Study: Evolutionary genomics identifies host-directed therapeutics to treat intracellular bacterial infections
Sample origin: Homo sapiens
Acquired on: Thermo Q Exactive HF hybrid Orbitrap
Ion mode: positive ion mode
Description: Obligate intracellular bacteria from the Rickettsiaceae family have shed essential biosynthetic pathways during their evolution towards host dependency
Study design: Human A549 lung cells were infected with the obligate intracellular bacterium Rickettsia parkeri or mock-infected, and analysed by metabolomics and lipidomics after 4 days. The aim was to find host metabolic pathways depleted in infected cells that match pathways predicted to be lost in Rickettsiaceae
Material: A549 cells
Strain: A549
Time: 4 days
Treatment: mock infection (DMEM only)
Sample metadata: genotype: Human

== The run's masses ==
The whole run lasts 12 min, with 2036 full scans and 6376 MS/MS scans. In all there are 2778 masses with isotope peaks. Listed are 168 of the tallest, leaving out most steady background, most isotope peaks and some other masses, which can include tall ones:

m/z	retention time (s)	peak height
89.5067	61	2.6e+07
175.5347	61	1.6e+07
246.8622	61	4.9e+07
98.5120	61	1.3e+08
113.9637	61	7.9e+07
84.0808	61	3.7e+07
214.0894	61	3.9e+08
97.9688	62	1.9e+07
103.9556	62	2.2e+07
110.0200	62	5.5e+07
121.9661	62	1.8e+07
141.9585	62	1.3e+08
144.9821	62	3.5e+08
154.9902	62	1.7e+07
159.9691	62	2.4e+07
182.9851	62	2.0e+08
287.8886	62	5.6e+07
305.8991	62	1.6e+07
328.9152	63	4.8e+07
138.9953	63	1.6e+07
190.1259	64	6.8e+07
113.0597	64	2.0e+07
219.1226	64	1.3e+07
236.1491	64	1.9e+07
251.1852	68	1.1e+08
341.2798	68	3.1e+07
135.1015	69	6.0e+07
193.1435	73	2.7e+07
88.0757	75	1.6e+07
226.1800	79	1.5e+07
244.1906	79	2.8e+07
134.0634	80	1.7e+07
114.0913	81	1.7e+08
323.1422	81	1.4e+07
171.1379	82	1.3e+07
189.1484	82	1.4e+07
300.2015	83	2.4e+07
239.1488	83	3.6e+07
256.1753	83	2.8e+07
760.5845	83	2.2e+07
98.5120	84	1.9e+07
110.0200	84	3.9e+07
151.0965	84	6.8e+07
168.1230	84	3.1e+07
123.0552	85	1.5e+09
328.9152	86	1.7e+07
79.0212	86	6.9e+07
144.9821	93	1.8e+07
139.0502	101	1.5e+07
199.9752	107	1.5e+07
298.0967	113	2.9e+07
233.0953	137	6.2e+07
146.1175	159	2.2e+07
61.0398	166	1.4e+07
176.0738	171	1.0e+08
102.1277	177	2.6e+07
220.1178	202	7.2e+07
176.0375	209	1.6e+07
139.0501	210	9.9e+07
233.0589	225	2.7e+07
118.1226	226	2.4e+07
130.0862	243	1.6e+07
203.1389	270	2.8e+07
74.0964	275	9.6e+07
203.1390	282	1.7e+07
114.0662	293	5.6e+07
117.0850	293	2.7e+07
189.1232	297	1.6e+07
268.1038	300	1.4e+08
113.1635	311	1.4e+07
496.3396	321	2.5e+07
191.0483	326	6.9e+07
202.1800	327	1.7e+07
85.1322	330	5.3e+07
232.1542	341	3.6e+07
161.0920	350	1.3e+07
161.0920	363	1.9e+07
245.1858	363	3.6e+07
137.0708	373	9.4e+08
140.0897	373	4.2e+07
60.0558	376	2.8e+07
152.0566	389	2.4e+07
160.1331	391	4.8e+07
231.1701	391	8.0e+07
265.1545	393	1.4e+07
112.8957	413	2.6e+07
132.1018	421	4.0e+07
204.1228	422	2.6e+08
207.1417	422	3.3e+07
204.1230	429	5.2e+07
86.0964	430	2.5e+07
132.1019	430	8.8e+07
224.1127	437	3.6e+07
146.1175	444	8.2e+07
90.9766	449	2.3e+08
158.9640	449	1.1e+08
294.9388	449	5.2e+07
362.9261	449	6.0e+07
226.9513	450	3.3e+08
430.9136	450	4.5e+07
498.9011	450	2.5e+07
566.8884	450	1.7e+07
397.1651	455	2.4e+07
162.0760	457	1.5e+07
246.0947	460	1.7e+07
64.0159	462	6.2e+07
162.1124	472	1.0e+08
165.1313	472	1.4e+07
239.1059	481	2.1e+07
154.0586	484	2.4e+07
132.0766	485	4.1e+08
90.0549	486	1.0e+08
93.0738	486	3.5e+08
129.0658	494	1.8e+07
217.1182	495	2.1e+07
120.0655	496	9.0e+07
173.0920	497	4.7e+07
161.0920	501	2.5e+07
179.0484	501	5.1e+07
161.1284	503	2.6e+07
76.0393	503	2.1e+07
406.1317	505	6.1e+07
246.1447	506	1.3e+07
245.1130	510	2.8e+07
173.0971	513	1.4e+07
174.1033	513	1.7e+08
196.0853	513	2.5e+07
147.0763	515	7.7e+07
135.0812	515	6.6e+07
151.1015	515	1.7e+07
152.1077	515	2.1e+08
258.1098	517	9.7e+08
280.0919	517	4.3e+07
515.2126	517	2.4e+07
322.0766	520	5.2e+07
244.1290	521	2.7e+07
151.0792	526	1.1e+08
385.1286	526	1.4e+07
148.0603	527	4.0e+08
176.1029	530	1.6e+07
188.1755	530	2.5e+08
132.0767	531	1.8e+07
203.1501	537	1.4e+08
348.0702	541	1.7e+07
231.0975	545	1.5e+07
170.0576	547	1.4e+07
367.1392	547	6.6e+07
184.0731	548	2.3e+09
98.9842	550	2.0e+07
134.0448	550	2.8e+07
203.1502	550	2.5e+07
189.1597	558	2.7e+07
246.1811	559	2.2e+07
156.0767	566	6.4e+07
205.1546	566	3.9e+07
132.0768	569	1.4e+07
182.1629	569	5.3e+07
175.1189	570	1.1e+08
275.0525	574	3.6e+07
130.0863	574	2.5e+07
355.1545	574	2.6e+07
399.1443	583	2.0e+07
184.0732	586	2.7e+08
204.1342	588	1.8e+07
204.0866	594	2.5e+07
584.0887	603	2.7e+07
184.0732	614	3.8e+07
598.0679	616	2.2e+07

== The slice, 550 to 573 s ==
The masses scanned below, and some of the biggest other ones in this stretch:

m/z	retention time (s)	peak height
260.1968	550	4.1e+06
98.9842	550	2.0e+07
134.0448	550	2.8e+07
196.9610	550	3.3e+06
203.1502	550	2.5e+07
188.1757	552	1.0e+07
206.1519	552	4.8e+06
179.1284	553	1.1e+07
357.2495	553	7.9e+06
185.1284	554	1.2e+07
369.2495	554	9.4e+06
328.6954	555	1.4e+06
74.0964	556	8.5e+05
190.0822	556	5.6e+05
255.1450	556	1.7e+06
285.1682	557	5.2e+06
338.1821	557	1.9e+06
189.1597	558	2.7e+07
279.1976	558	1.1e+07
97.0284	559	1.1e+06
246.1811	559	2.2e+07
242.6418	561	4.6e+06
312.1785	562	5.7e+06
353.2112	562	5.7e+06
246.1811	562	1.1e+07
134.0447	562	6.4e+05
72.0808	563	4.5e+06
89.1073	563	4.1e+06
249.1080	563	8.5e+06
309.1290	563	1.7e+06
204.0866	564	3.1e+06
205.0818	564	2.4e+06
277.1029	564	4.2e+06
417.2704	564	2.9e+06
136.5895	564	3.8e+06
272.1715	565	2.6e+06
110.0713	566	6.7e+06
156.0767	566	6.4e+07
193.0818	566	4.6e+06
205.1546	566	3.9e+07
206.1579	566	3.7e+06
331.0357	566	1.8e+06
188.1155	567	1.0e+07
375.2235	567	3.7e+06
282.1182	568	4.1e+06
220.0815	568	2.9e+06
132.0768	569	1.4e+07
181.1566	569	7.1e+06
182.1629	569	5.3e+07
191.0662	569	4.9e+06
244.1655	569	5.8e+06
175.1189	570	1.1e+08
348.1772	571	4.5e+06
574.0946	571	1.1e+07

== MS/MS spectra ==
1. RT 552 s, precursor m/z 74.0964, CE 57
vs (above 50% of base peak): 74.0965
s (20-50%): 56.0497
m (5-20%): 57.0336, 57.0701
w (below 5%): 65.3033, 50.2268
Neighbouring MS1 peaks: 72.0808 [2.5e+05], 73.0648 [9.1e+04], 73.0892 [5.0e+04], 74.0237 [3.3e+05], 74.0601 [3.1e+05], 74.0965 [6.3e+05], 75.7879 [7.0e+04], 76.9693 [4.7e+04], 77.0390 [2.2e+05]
Best ion formula, uncertain: C4H12N+. The spectrum may be mixed.

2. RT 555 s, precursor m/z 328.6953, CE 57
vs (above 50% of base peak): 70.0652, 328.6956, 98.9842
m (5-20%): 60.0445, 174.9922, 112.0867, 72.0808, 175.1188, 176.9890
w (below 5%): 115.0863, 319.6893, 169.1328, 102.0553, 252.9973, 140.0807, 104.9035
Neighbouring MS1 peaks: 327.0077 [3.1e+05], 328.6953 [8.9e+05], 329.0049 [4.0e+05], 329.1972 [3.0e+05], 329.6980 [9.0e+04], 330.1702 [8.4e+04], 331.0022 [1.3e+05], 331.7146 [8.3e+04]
Low-mass fragments fit 112.0867 C5H10N3+, 72.0808 C4H10N+, 70.0652 C4H8N+, 60.0445 C2H6NO+. Often a marker: 70.0652 (proline immonium); isomers are possible.

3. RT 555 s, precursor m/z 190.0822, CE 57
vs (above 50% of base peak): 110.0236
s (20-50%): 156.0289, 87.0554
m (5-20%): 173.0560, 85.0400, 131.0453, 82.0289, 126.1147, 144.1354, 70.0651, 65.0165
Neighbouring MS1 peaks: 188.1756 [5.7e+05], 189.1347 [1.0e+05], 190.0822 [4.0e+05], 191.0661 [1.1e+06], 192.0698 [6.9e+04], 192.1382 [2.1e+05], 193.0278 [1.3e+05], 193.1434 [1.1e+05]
Tentatively Asn-Gly, NC(=O)CC(N)C(=O)NCC(=O)O or a related isomer (C6H11N3O4, [M+H]+). Class: Carboxylic acids and derivatives.
Peak formulas, by exact mass: 70.0651 = C4H8N+; 82.0289 = C4H4NO+; 85.0400 = C3H5N2O+; 87.0554 = C3H7N2O+; 110.0236 = C5H4NO2+; 131.0453 = C4H7N2O3+ (C2H5NO lost); 173.0560 = C6H9N2O4+ (NH3 lost)

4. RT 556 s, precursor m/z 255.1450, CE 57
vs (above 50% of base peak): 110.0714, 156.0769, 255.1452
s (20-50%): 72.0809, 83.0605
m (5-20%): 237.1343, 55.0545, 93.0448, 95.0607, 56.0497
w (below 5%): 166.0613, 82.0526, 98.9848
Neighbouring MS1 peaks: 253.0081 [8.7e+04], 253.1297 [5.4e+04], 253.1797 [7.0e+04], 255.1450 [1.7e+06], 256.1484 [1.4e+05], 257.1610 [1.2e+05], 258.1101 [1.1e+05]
[M+H]+ of C11H18N4O3; probably valylhistidine, CC(C)C(N)C(=O)NC(Cc1cnc[nH]1)C(=O)O or a near isomer. Class: Carboxylic acids and derivatives.
Peak formulas, by exact mass: 55.0545 = C4H7+; 56.0497 = C3H6N+; 72.0809 = C4H10N+; 83.0605 = C4H7N2+; 93.0448 = C5H5N2+; 95.0607 = C5H7N2+; 110.0714 = C5H8N3+; 156.0769 = C6H10N3O2+ (C5H9NO lost); 166.0613 = C7H8N3O2+ (C4H11NO lost); 237.1343 = C11H17N4O2+ (H2O lost); 255.1452 = C11H19N4O3+ precursor

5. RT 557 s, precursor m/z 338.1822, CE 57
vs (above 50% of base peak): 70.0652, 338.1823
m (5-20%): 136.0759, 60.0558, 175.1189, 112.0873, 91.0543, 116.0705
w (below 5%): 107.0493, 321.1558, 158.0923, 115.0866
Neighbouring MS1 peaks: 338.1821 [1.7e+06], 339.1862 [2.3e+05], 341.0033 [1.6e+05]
Tentatively Arginyltyrosine, N=C(N)NCCCC(N)C(=O)NC(Cc1ccc(O)cc1)C(=O)O or a related isomer (C15H23N5O4, [M+H]+). Class: Carboxylic acids and derivatives.
Candidates for C15H23N5O4 [M+H]+, with the chance of each: Arginyltyrosine, N=C(N)NCCCC(N)C(=O)NC(Cc1ccc(O)cc1)C(=O)O, p=25%; Kyotorphin, N=C(N)NCCCC(NC(=O)C(N)Cc1ccc(O)cc1)C(=O)O, p=10%; something else, p=65%
Peak formulas, by exact mass: 70.0652 = C4H8N+; 91.0543 = C7H7+; 107.0493 = C7H7O+; 112.0873 = C5H10N3+; 116.0705 = C5H10NO2+; 136.0759 = C8H10NO+; 175.1189 = C6H15N4O2+; 338.1823 = C15H24N5O4+ precursor

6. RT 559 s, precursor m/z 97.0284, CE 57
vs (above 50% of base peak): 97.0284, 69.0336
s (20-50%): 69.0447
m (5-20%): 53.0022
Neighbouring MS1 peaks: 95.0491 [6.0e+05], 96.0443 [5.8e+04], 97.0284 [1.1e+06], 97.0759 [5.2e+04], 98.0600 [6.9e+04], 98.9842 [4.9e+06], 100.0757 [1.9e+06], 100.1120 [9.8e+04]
Ion formula C5H5O2+; adduct and structure open. This scan alone may not settle the call.
Candidates for C5H4O2 [M+H]+, with the chance of each: Furfural, O=Cc1ccco1, p=13%; something else, p=87%
Peak formulas, by exact mass: 53.0022 = C3HO+ (C2H4O lost); 69.0336 = C4H5O+ (CO lost); 97.0284 = C5H5O2+ precursor

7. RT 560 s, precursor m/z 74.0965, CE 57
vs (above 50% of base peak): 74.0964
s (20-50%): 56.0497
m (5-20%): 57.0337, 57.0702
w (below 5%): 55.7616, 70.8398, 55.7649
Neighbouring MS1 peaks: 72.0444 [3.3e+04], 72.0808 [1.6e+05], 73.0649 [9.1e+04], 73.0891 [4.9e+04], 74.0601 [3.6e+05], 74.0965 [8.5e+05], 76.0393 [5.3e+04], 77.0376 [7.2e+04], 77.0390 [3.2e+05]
Best ion formula, uncertain: C4H12N+.

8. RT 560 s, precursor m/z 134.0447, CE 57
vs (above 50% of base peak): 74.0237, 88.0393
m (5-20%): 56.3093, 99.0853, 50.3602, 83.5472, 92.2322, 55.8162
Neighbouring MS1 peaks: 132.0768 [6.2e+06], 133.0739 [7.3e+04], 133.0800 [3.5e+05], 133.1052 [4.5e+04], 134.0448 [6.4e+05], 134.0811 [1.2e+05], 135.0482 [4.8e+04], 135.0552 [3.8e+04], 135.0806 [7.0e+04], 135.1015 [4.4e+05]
Likely formula C4H7NO4 ([M+H]+, ion C4H8NO4+).
Candidates for C4H7NO4 [M+H]+, with the chance of each: Aspartic acid, NC(CC(=O)O)C(=O)O, p=44%; something else, p=56%
Peak formulas, by exact mass: 74.0237 = C2H4NO2+ (C2H4O2 lost); 88.0393 = C3H6NO2+ (CH2O2 lost)

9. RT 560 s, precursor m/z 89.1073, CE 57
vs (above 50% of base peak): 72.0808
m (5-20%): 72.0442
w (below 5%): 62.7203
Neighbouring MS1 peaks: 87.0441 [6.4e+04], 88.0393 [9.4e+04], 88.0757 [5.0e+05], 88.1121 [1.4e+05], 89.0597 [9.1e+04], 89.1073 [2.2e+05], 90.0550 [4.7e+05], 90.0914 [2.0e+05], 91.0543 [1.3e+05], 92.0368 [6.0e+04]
C4H12N2, seen as [M+H]+; assigned to Putrescine, NCCCCN. Class: Organonitrogen compounds.
Candidates for C4H12N2 [M+H]+, with the chance of each: Putrescine, NCCCCN, p=91%; something else, p=9%
Peak formulas, by exact mass: 72.0808 = C4H10N+ (NH3 lost)

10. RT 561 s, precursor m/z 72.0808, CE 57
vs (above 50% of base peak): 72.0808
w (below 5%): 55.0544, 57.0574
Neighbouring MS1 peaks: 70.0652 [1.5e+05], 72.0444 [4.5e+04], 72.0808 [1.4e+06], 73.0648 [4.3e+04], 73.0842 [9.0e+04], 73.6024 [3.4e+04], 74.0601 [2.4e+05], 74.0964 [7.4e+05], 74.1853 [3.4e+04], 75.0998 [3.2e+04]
Elutes with scan 9, and together they fit one molecule, C4H12N2, as [M+H]+ there and [M+H-NH3]+ here. That would make the ion C4H10N+.
Peak formulas, by exact mass: 55.0544 = C4H7+ (NH3 lost); 72.0808 = C4H10N+ precursor

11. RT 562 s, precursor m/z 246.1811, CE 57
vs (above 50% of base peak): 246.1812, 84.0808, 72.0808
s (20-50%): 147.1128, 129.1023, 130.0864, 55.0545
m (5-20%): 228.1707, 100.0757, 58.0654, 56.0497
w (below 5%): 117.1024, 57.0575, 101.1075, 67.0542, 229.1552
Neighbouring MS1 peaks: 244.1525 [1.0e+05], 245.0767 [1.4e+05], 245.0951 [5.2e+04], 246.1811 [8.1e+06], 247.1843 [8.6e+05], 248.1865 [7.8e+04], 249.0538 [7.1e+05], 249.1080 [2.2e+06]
Tentatively Valyllysine, CC(C)C(N)C(=O)NC(CCCCN)C(=O)O or a related isomer (C11H23N3O3, [M+H]+).
Peak formulas, by exact mass: 55.0545 = C4H7+; 56.0497 = C3H6N+; 58.0654 = C3H8N+; 72.0808 = C4H10N+; 84.0808 = C5H10N+; 100.0757 = C5H10NO+; 117.1024 = C5H13N2O+; 129.1023 = C6H13N2O+; 130.0864 = C6H12NO2+; 147.1128 = C6H15N2O2+ (C5H9NO lost); 228.1707 = C11H22N3O2+ (H2O lost); 246.1812 = C11H24N3O3+ precursor

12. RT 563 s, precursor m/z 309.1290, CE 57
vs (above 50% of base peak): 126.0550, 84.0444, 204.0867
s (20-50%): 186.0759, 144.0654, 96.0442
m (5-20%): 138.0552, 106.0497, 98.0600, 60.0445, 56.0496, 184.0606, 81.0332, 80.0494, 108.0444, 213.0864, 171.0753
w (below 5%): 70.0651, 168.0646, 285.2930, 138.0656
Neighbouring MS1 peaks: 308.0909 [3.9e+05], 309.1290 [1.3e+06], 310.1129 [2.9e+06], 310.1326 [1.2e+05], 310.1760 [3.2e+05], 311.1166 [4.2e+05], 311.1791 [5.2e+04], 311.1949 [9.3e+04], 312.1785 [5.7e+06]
Tentatively Tn Antigen, CC(=O)NC1C(OCC(N)C(=O)O)OC(CO)C(O)C1O (C11H20N2O8, [M+H]+).
Candidates for C11H20N2O8 [M+H]+, with the chance of each: Tn Antigen, CC(=O)NC1C(OCC(N)C(=O)O)OC(CO)C(O)C1O, p=54%; CC(=O)NC1C(NC(CO)C(=O)O)OC(CO)C(O)C1O, p=10%; CC(=O)NC1C(OC(=O)C(N)CO)OC(CO)C(O)C1O, p=4%; something else, p=32%
Peak formulas, by exact mass: 56.0496 = C3H6N+; 60.0445 = C2H6NO+; 70.0651 = C4H8N+; 80.0494 = C5H6N+; 81.0332 = C5H5O+; 84.0444 = C4H6NO+; 96.0442 = C5H6NO+; 98.0600 = C5H8NO+; 106.0497 = C3H8NO3+; 108.0444 = C6H6NO+; 126.0550 = C6H8NO2+; 138.0552 = C7H8NO2+; 144.0654 = C6H10NO3+; 168.0646 = C8H10NO3+; 184.0606 = C8H10NO4+; 186.0759 = C8H12NO4+; 204.0867 = C8H14NO5+; 213.0864 = C9H13N2O4+

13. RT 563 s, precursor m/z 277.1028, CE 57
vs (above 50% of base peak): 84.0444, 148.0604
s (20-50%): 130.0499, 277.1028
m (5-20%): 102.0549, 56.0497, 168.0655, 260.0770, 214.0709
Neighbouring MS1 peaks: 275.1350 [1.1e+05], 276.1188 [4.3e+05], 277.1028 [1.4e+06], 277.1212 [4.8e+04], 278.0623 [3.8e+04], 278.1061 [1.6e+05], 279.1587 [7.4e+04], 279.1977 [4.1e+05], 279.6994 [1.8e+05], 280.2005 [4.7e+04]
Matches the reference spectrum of .gamma.-Glutamyl-L-glutamic Acid. Formula C10H16N2O7, ion [M+H]+, structure NC(CCC(=O)NC(CCC(=O)O)C(=O)O)C(=O)O.
Peak formulas, by exact mass: 56.0497 = C3H6N+; 84.0444 = C4H6NO+; 102.0549 = C4H8NO2+ (*CCC(N)C(=O)O); 130.0499 = C5H8NO3+ (*C(=O)CCC(N)C(=O)O); 148.0604 = C5H10NO4+ (*NC(CCC(=O)O)C(=O)O); 168.0655 = C8H10NO3+; 214.0709 = C9H12NO5+ (CH5NO2 lost); 260.0770 = C10H14NO7+ (NH3 lost); 277.1028 = C10H17N2O7+ precursor

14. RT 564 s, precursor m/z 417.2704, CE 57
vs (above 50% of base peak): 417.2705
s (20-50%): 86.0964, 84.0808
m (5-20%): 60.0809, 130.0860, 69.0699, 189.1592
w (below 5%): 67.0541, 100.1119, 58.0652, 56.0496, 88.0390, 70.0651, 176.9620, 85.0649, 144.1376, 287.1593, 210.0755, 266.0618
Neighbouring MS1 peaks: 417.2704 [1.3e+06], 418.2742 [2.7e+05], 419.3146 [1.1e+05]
Formula candidates: C19H37N4O6+ 0.85. The first would be C19H36N4O6 as [M+H]+. Under C19H37N4O6+: assigned product ions: 189.1592 C9H21N2O2+, 130.0860 C6H12NO2+, 100.1119 C6H14N+, 88.0390 C3H6NO2+, 86.0964 C5H12N+, 85.0649 C5H9O+, 84.0808 C5H10N+, 70.0651 C4H8N+, 69.0699 C5H9+, 67.0541 C5H7+, 60.0809 C3H10N+, 58.0652 C3H8N+, 56.0496 C3H6N+.

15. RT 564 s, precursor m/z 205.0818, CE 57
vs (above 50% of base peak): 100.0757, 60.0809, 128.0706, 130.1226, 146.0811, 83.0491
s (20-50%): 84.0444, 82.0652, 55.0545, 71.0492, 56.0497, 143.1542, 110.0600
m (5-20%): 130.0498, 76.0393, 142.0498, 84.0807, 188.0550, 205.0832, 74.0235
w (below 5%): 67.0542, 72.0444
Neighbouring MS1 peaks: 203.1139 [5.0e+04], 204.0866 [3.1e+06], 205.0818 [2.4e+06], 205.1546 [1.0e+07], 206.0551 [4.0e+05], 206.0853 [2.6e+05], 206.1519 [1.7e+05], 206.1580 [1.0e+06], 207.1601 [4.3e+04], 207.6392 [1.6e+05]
Likely formula C7H12N2O5 ([M+H]+, ion C7H13N2O5+). Class: Carboxylic acids and derivatives. The spectrum may be mixed.
Candidates for C7H12N2O5 [M+H]+, with the chance of each: Glutamylglycine, NC(CCC(=O)NCC(=O)O)C(=O)O, p=11%; something else, p=89%
Peak formulas, by exact mass: 55.0545 = C4H7+; 56.0497 = C3H6N+; 60.0809 = C3H10N+; 67.0542 = C5H7+; 71.0492 = C4H7O+; 72.0444 = C3H6NO+; 74.0235 = C2H4NO2+; 76.0393 = C2H6NO2+; 82.0652 = C5H8N+; 83.0491 = C5H7O+; 84.0444 = C4H6NO+; 84.0807 = C5H10N+; 100.0757 = C5H10NO+; 110.0600 = C6H8NO+ (CH5NO4 lost); 128.0706 = C6H10NO2+ (CH3NO3 lost); 130.0498 = C5H8NO3+ (C2H5NO2 lost); 142.0498 = C6H8NO3+ (CH5NO2 lost); 146.0811 = C6H12NO3+ (CHNO2 lost); 188.0550 = C7H10NO5+ (NH3 lost); 205.0832 = C7H13N2O5+ precursor

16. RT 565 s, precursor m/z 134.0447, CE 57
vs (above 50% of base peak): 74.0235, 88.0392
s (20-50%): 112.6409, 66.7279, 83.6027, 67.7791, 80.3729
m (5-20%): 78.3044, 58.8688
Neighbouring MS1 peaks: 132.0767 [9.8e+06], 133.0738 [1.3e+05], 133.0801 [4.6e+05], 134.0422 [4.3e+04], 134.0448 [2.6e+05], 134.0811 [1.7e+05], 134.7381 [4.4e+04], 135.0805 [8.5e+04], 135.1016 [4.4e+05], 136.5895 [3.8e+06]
C4H7NO4, seen as [M+H]+; assigned to Aspartic acid, NC(CC(=O)O)C(=O)O. Class: Carboxylic acids and derivatives.
Candidates for C4H7NO4 [M+H]+, with the chance of each: Aspartic acid, NC(CC(=O)O)C(=O)O, p=93%; something else, p=7%
Peak formulas, by exact mass: 74.0235 = C2H4NO2+ (C2H4O2 lost); 88.0392 = C3H6NO2+ (CH2O2 lost)

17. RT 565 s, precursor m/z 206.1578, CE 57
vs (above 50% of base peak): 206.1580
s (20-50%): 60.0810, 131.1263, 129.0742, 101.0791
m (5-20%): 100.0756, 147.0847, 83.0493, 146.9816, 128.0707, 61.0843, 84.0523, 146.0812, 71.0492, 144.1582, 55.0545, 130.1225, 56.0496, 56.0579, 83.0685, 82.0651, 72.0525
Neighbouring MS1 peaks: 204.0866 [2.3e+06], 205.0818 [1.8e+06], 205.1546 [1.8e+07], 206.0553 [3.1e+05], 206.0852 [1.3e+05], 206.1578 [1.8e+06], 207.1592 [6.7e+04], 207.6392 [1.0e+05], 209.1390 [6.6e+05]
Ion formula C9H21N2O3+; adduct and structure open. What was isolated is the M+1 isotope of that ion.

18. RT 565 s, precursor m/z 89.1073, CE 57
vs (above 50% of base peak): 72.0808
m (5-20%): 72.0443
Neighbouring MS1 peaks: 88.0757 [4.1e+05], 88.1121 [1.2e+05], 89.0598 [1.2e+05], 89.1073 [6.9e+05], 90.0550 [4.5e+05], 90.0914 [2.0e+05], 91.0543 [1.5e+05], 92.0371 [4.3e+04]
Likely formula C4H12N2 ([M+H]+, ion C4H13N2+). Class: Organonitrogen compounds.
Candidates for C4H12N2 [M+H]+, with the chance of each: Putrescine, NCCCCN, p=14%; 1,1-Dimethylethylenediamine, CN(C)CCN, p=6%; N'-methylpropane-1,3-diamine, CNCCCN, p=4%; N-Ethylethylenediamine, CCNCCN, p=4%; something else, p=72%
Peak formulas, by exact mass: 72.0808 = C4H10N+ (NH3 lost)

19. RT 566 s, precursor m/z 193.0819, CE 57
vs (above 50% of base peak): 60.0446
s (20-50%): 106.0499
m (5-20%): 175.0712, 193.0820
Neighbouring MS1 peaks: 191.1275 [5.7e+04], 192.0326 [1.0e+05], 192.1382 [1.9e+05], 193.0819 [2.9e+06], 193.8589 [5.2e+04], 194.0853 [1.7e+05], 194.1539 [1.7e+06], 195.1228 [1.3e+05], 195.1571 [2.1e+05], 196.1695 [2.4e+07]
Tentatively H-ser-ser-oh, NC(CO)C(=O)NC(CO)C(=O)O or a related isomer (C6H12N2O5, [M+H]+). Class: Carboxylic acids and derivatives.
Peak formulas, by exact mass: 60.0446 = C2H6NO+; 106.0499 = C3H8NO3+ (C3H5NO2 lost); 175.0712 = C6H11N2O4+ (H2O lost); 193.0820 = C6H13N2O5+ precursor

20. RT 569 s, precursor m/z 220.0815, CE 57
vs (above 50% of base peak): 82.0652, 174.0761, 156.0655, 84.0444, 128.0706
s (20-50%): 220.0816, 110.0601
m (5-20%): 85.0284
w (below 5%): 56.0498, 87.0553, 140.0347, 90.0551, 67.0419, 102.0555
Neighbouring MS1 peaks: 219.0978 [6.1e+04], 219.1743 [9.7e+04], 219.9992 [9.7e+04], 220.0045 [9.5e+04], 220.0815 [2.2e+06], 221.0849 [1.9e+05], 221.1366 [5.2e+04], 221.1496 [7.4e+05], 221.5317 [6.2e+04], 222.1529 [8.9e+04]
Tentatively 2-(1-carboxyethylamino)pentanedioic acid, CC(NC(CCC(=O)O)C(=O)O)C(=O)O (C8H13NO6, [M+H]+). Class: Carboxylic acids and derivatives.
Candidates for C8H13NO6 [M+H]+, with the chance of each: 2-(1-carboxyethylamino)pentanedioic acid, CC(NC(CCC(=O)O)C(=O)O)C(=O)O, p=58%; something else, p=42%
Peak formulas, by exact mass: 56.0498 = C3H6N+; 82.0652 = C5H8N+; 84.0444 = C4H6NO+; 85.0284 = C4H5O2+; 110.0601 = C6H8NO+; 128.0706 = C6H10NO2+ (C2H4O4 lost); 140.0347 = C6H6NO3+; 156.0655 = C7H10NO3+ (CH2O2 + H2O lost); 174.0761 = C7H12NO4+ (CH2O2 lost); 220.0816 = C8H14NO6+ precursor

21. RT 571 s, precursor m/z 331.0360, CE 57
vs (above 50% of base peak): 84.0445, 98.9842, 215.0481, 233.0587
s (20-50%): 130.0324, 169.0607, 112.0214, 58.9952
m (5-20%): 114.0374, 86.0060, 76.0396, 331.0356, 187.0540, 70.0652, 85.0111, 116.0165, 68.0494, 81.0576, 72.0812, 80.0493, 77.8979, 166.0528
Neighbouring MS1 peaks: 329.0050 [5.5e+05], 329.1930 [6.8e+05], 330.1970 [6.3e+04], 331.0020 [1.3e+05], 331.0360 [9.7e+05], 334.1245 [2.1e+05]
Precursor loses H3PO4 to 233.0587. Low-mass fragments fit 169.0607 C7H9N2O3+, 84.0445 C4H6NO+, 80.0493 C5H6N+, 76.0396 C2H6NO2+, 72.0812 C4H10N+, 70.0652 C4H8N+, 68.0494 C4H6N+. Often a marker: 84.0445 (glutamate or glutamine fragment); isomers are possible.

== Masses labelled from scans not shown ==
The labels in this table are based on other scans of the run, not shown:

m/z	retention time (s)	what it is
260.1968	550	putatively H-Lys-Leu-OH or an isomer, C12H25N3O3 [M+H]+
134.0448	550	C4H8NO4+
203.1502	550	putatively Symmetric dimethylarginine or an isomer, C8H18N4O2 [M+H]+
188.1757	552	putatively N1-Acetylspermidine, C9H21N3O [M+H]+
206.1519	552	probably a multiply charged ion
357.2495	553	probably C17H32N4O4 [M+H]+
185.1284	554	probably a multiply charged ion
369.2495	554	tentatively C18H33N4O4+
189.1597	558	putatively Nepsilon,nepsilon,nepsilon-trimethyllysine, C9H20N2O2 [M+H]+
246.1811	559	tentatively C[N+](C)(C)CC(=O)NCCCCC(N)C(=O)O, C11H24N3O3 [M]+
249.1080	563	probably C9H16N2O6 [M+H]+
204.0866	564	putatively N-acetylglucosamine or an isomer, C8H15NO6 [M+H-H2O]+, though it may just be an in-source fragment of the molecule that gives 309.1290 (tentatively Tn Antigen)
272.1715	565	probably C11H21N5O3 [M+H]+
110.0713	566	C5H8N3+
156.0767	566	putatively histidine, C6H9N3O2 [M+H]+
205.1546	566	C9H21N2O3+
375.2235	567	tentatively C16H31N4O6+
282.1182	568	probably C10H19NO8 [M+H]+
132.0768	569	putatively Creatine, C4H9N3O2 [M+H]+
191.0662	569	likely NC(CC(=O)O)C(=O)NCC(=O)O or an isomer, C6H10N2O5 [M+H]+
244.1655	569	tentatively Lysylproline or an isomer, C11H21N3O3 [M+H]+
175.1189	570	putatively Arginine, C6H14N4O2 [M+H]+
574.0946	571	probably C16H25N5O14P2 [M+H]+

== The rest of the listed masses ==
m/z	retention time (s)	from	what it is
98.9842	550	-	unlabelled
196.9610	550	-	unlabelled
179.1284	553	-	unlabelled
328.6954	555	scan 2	unlabelled
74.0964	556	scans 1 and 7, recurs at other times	tentatively C4H12N+ (the spectrum may be mixed) (perhaps background, or a peak's tail)
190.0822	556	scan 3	tentatively Asn-Gly or an isomer, C6H11N3O4 [M+H]+
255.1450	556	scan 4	likely valylhistidine or an isomer, C11H18N4O3 [M+H]+
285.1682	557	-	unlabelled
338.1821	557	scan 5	tentatively Arginyltyrosine or an isomer, C15H23N5O4 [M+H]+
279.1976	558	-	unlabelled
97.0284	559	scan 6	probably C5H5O2+
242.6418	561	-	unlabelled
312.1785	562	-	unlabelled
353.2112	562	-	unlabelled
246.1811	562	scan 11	tentatively Valyllysine or an isomer, C11H23N3O3 [M+H]+
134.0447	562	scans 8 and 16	Aspartic acid, C4H7NO4 [M+H]+
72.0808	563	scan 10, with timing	probably [M+H-NH3]+ of the molecule that gives 89.1073 (Putrescine)
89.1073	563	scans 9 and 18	Putrescine, C4H12N2 [M+H]+
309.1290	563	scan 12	tentatively Tn Antigen, C11H20N2O8 [M+H]+
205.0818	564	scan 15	probably C7H12N2O5 [M+H]+ (the spectrum may be mixed)
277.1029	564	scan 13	putatively .gamma.-Glutamyl-L-glutamic Acid, C10H16N2O7 [M+H]+
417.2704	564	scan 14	unlabelled
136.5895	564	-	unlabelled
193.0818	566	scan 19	tentatively H-ser-ser-oh or an isomer, C6H12N2O5 [M+H]+
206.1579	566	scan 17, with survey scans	probably an isotope peak of 205.1546
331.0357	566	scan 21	unlabelled
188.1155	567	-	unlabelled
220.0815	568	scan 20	tentatively 2-(1-carboxyethylamino)pentanedioic acid, C8H13NO6 [M+H]+
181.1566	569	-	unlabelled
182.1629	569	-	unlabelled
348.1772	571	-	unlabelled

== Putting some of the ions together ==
- At 563 s, 2 masses probably come from one molecule, Putrescine (C4H12N2): 89.1073 [M+H]+ and 72.0808 [M+H-NH3]+.